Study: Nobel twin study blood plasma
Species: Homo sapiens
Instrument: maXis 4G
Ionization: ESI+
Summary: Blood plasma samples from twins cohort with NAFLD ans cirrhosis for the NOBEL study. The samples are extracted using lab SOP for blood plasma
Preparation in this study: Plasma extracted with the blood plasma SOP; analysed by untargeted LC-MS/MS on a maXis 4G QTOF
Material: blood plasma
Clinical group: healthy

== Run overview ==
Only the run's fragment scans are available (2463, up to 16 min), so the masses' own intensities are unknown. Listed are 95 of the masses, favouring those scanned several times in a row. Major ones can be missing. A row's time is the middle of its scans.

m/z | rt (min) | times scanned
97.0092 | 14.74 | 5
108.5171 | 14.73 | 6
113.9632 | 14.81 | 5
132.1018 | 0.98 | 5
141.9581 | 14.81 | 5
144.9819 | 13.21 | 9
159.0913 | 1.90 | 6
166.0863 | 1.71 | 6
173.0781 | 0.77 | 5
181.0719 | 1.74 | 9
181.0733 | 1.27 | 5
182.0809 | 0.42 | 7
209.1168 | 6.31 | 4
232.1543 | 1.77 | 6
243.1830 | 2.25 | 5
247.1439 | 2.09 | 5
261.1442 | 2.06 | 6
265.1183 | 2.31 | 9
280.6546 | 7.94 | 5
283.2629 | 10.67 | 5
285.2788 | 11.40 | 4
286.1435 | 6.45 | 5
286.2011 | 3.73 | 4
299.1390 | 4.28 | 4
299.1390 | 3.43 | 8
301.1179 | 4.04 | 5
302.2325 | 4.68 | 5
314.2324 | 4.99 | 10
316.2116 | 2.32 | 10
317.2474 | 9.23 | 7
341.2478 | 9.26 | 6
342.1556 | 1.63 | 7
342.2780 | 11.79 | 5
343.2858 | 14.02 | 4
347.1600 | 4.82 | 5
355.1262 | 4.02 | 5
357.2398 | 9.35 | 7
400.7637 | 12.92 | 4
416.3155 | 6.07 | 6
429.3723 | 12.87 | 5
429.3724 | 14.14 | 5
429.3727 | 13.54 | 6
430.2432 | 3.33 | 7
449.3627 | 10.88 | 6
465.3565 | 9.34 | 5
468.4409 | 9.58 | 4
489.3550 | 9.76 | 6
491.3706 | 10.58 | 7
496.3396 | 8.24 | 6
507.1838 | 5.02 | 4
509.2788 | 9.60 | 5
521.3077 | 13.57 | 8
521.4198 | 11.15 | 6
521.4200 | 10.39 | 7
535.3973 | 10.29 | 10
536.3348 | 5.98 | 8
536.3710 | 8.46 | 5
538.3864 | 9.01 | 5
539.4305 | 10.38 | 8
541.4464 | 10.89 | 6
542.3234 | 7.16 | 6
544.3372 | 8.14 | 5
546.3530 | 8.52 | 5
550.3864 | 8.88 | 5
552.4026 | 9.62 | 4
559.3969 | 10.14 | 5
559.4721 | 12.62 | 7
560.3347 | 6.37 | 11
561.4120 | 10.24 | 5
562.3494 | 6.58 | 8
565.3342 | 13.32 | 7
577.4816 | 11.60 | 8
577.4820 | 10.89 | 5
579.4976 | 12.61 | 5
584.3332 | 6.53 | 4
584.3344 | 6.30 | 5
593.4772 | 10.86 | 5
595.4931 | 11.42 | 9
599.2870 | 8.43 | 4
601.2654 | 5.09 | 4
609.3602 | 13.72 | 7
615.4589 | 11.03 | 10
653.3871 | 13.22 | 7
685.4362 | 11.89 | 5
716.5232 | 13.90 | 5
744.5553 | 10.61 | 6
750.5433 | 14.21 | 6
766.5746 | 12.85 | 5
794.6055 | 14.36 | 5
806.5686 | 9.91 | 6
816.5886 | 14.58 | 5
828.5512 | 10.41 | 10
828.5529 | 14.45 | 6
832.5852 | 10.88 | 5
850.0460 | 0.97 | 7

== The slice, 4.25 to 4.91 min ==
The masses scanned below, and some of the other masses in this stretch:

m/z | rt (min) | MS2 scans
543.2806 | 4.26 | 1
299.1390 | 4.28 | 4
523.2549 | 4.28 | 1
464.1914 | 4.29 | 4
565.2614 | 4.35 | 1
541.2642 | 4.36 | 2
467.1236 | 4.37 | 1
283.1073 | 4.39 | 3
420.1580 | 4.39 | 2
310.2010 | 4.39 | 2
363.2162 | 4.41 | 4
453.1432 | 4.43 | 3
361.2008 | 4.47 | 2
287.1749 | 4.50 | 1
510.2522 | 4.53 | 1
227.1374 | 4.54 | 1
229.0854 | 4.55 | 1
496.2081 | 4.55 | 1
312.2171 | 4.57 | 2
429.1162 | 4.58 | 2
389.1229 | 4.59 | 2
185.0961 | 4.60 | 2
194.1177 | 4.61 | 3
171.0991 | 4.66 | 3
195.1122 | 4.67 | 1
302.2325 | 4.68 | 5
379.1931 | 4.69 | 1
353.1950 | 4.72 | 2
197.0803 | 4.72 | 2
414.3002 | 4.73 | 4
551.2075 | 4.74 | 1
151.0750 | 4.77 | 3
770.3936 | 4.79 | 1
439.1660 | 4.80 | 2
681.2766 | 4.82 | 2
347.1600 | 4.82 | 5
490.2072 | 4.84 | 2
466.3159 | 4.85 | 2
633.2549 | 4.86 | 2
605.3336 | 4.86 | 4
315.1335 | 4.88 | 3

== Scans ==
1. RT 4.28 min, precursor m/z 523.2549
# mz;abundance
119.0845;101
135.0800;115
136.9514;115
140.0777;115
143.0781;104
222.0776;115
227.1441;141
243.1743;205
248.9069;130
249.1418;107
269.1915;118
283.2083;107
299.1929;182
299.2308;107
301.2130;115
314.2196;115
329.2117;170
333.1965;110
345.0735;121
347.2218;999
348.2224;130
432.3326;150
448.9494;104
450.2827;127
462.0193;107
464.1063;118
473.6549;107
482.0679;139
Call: Ion formula probably C27H39O10+. A better scan would help confirm this. Some main peaks are unassigned, so the spectrum may be mixed.

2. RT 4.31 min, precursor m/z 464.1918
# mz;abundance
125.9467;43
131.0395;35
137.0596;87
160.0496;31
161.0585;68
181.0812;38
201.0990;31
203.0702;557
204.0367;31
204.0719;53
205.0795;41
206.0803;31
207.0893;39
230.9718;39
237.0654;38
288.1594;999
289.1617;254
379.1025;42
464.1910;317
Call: C23H30NO9+; most likely C23H29NO9 as [M+H]+. No structure assigned. (p = 0.91).
Structure candidates for C23H29NO9 [M+H]+, most likely first:
- COc1cc(C=CC=CC(=O)N2CCCCC2)ccc1OC1OC(C(=O)O)C(O)C(O)C1O (in silico), p=20%
- other, p=80%
Peak formulas, by exact mass:
- 137.0596: C8H9O2+
- 161.0585: C10H9O2+
- 203.0702: C12H11O3+
- 288.1594: C17H22NO3+ (C6H8O6 lost)
- 379.1025: C18H19O9+ (C5H11N lost)
- 464.1910: precursor

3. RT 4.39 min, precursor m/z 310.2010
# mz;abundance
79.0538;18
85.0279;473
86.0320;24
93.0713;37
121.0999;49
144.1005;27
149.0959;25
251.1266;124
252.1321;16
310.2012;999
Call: Fragments are those of a acylcarnitine. Mass fits CAR 10:3, C17H27NO4, as [M+H]+. Double-bond position and branching are not determined.
Peak formulas, by exact mass:
- 85.0279: C4H5O2+
- 121.0999: C9H13+ (C8H15NO4 lost)
- 144.1005: C7H14NO2+ (C10H14O2 lost)
- 149.0959: C10H13O+ (C7H15NO3 lost)
- 251.1266: C14H19O4+ (C3H9N lost)
- 310.2012: precursor

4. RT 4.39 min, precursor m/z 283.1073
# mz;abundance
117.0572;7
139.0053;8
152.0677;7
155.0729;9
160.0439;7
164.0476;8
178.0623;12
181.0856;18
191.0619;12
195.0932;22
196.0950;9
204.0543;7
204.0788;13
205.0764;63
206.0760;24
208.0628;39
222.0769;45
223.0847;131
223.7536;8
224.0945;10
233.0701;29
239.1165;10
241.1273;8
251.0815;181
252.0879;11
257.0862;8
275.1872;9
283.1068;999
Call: C16H15N2O3+; most likely C16H14N2O3 as [M+H]+. No structure assigned. (p = 0.90).
Structure candidates for C16H14N2O3 [M+H]+, most likely first:
- Saphenic acid methyl ester, COC(=O)c1cccc2nc3c(C(C)O)cccc3nc12, p=9%
- COC(=O)c1c2n(c(=O)c3[nH]c4ccccc4c13)CCC2, p=4%
- other, p=87%
Peak formulas, by exact mass:
- 205.0764: C14H9N2+ (C2H6O3 lost)
- 208.0628: C13H8N2O+•
- 233.0701: C15H9N2O+
- 239.1165: C15H15N2O+ (CO2 lost)
- 251.0815: C15H11N2O2+ (CH4O lost)
- 283.1068: precursor

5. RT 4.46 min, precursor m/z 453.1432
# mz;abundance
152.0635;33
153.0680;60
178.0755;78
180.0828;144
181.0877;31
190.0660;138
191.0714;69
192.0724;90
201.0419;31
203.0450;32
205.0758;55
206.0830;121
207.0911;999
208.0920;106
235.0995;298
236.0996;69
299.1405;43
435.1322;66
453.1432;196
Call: C22H22ClN6O3+; most likely C22H21ClN6O3 as [M+H]+. No structure assigned. (p = 0.91).
Structure candidates for C22H21ClN6O3 [M+H]+, most likely first:
- CC(O)CCc1nc(Cl)c(C(=O)O)n1Cc1ccc(-c2ccccc2-c2nn[nH]n2)cc1 (in silico), p=9%
- CCCC(O)c1nc(Cl)c(C(=O)O)n1Cc1ccc(-c2ccccc2-c2nn[nH]n2)cc1 (in silico), p=3%
- other, p=88%
Peak formulas, by exact mass:
- 153.0680: C6H14ClO2+
- 205.0758: C14H9N2+
- 206.0830: C14H10N2+•
- 207.0911: C14H11N2+
- 235.0995: C13H16ClN2+
- 435.1322: C22H20ClN6O2+ (H2O lost)
- 453.1432: precursor

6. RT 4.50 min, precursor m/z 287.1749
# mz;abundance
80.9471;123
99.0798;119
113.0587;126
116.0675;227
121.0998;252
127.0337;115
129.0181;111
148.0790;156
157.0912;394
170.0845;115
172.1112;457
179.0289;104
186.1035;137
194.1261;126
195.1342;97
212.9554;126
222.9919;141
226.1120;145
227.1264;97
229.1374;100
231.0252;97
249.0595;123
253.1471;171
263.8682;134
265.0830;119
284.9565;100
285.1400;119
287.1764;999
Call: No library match. No confident formula. By mass alone: 172.1112 C12H14N+, 99.0798 C6H11O+.

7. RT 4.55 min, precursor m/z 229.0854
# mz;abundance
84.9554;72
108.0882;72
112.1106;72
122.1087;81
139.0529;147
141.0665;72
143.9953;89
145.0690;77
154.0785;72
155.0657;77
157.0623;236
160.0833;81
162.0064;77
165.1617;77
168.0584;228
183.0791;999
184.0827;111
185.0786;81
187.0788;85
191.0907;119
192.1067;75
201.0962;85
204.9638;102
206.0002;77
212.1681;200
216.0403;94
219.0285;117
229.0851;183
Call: Ion formula probably C14H13O3+. (p = 0.81).
Peak formulas, by exact mass:
- 139.0529: C11H7+ (C3H6O3 lost)
- 183.0791: C13H11O+ (CH2O2 lost)
- 229.0851: precursor

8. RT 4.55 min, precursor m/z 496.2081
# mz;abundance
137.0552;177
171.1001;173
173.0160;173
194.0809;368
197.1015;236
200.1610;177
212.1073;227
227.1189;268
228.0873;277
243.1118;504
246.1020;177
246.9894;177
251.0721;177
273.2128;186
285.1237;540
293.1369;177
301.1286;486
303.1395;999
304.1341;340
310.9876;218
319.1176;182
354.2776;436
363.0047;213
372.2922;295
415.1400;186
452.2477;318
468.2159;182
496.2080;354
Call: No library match. No confident formula.

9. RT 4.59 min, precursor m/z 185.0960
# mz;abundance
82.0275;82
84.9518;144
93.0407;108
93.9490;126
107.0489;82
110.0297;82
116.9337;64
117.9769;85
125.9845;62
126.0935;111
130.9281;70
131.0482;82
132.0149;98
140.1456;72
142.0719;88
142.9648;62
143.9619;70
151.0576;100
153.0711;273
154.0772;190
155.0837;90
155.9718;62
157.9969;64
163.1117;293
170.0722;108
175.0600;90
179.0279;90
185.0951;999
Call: Ion formula probably C13H13O+.

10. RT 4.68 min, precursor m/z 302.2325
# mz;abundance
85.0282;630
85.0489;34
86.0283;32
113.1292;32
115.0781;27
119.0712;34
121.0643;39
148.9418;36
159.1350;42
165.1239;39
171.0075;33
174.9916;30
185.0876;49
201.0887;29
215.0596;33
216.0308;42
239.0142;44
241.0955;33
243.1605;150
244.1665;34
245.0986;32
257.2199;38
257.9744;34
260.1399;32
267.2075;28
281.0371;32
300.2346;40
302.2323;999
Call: Composition C16H32NO4+; not identified further. (p = 0.99).
Peak formulas, by exact mass:
- 85.0282: C4H5O2+
- 121.0643: C8H9O+
- 302.2323: precursor

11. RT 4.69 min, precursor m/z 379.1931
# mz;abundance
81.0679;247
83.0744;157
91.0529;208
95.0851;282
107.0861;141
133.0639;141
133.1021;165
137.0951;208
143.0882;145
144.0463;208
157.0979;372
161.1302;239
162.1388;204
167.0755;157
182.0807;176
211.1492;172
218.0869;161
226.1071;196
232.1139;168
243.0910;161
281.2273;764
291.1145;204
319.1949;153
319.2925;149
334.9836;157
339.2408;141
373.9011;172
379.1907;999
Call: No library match. No confident formula. By mass alone: 95.0851 C7H11+.

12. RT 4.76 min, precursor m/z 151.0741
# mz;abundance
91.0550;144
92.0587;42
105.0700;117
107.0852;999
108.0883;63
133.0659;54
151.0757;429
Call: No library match. No confident formula. Precursor loses CO2 to 107.0852. By mass alone: 107.0852 C8H11+, 105.0700 C8H9+.

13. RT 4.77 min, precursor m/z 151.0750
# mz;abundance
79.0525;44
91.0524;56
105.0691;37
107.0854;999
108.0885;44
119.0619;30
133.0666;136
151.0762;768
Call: Composition C9H11O2+; not identified further. A better scan would help confirm this. (p = 0.98).
Peak formulas, by exact mass:
- 107.0854: C8H11+ (CO2 lost)
- 151.0762: precursor

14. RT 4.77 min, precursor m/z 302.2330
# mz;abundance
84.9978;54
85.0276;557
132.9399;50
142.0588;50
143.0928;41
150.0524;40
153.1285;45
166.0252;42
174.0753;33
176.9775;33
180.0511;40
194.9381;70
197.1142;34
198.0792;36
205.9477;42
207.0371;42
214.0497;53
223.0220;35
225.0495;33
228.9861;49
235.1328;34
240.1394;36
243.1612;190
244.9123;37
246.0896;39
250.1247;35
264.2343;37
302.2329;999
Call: Composition C16H32NO4+; not identified further. A better scan would help confirm this. (p = 0.97).
Peak formulas, by exact mass:
- 85.0276: C4H5O2+
- 174.0753: C7H12NO4+ (C9H20 lost)
- 302.2329: precursor

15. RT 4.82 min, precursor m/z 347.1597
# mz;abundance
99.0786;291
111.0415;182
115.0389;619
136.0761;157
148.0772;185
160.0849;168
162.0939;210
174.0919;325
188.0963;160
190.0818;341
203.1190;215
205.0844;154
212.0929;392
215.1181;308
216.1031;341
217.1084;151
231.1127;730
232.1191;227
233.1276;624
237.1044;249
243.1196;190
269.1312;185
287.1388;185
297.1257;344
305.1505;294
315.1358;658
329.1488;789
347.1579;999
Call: C18H23N2O5+; most likely C18H22N2O5 as [M+H]+. No structure assigned.

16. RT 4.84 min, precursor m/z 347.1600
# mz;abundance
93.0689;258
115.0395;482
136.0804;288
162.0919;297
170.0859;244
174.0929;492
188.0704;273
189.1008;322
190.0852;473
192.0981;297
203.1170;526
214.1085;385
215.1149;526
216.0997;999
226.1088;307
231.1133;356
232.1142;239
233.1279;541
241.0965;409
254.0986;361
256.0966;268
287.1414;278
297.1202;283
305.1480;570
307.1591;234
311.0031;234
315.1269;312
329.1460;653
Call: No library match. No confident formula. Precursor loses C2H2O to 305.1480, C3H9NO2 to 256.0966.

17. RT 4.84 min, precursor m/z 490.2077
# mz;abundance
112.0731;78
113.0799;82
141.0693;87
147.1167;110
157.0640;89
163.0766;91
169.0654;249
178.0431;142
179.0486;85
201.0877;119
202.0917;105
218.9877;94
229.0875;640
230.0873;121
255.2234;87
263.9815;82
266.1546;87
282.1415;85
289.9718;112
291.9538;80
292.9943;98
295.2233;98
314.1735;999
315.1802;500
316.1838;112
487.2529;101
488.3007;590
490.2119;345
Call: Ion formula probably C25H32NO9+. A better scan would help confirm this. (p = 0.78).
Peak formulas, by exact mass:
- 141.0693: C11H9+
- 147.1167: C11H15+
- 157.0640: C11H9O+
- 179.0486: C13H7O+
- 229.0875: C17H11N+•
- 230.0873: C6H16NO8+
- 314.1735: C19H24NO3+ (C6H8O6 lost)
- 315.1802: C16H27O6+ (C9H5NO3 lost)

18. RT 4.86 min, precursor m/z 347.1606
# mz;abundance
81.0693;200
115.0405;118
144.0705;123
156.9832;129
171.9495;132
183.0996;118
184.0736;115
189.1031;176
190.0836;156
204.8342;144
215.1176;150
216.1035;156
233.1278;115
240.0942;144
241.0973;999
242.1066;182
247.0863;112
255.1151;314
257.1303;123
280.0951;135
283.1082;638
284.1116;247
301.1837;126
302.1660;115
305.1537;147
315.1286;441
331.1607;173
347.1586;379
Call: Ion formula probably C18H23N2O5+. A better scan would help confirm this.

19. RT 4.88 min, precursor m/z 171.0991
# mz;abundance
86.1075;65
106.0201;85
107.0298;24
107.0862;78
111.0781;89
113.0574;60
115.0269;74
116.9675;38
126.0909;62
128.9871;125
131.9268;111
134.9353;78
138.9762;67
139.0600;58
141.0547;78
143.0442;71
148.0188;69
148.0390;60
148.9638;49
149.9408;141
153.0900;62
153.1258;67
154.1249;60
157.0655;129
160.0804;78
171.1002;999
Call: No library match. No confident formula. Precursor loses C2H4O2 to 111.0781. By mass alone: 126.0909 C7H12NO+.

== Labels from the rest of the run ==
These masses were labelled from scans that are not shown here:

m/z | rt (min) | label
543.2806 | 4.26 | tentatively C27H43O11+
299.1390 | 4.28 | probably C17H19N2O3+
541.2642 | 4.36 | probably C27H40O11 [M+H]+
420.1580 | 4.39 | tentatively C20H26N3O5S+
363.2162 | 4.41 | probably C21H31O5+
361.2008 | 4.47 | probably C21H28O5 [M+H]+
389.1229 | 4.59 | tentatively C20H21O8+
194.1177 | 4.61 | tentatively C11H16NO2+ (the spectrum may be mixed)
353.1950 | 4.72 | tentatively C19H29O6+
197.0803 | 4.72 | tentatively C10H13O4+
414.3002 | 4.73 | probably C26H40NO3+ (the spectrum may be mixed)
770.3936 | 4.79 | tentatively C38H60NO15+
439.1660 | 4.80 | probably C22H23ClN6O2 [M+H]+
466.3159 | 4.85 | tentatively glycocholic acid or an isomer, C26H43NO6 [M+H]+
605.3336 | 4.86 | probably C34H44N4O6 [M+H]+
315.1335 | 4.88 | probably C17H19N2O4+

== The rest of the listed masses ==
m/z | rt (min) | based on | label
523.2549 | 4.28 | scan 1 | tentatively C27H39O10+ (the spectrum may be mixed)
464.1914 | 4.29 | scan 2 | probably C23H29NO9 [M+H]+
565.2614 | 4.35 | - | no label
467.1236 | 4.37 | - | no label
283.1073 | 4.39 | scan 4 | probably C16H14N2O3 [M+H]+
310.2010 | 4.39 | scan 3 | CAR 10:3, C17H27NO4 [M+H]+
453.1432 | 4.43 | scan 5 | probably C22H21ClN6O3 [M+H]+
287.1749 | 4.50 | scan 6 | no label
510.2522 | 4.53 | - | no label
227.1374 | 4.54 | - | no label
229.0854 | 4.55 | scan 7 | tentatively C14H13O3+
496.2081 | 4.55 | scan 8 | no label
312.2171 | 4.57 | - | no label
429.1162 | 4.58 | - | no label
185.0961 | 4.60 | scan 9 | tentatively C13H13O+
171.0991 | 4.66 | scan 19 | no label
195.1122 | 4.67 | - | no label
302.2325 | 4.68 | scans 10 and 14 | C16H32NO4+
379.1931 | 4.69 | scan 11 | no label
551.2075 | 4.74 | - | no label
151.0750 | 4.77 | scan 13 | probably C9H11O2+
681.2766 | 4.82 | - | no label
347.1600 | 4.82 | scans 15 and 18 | probably C18H22N2O5 [M+H]+
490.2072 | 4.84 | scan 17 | tentatively C25H32NO9+
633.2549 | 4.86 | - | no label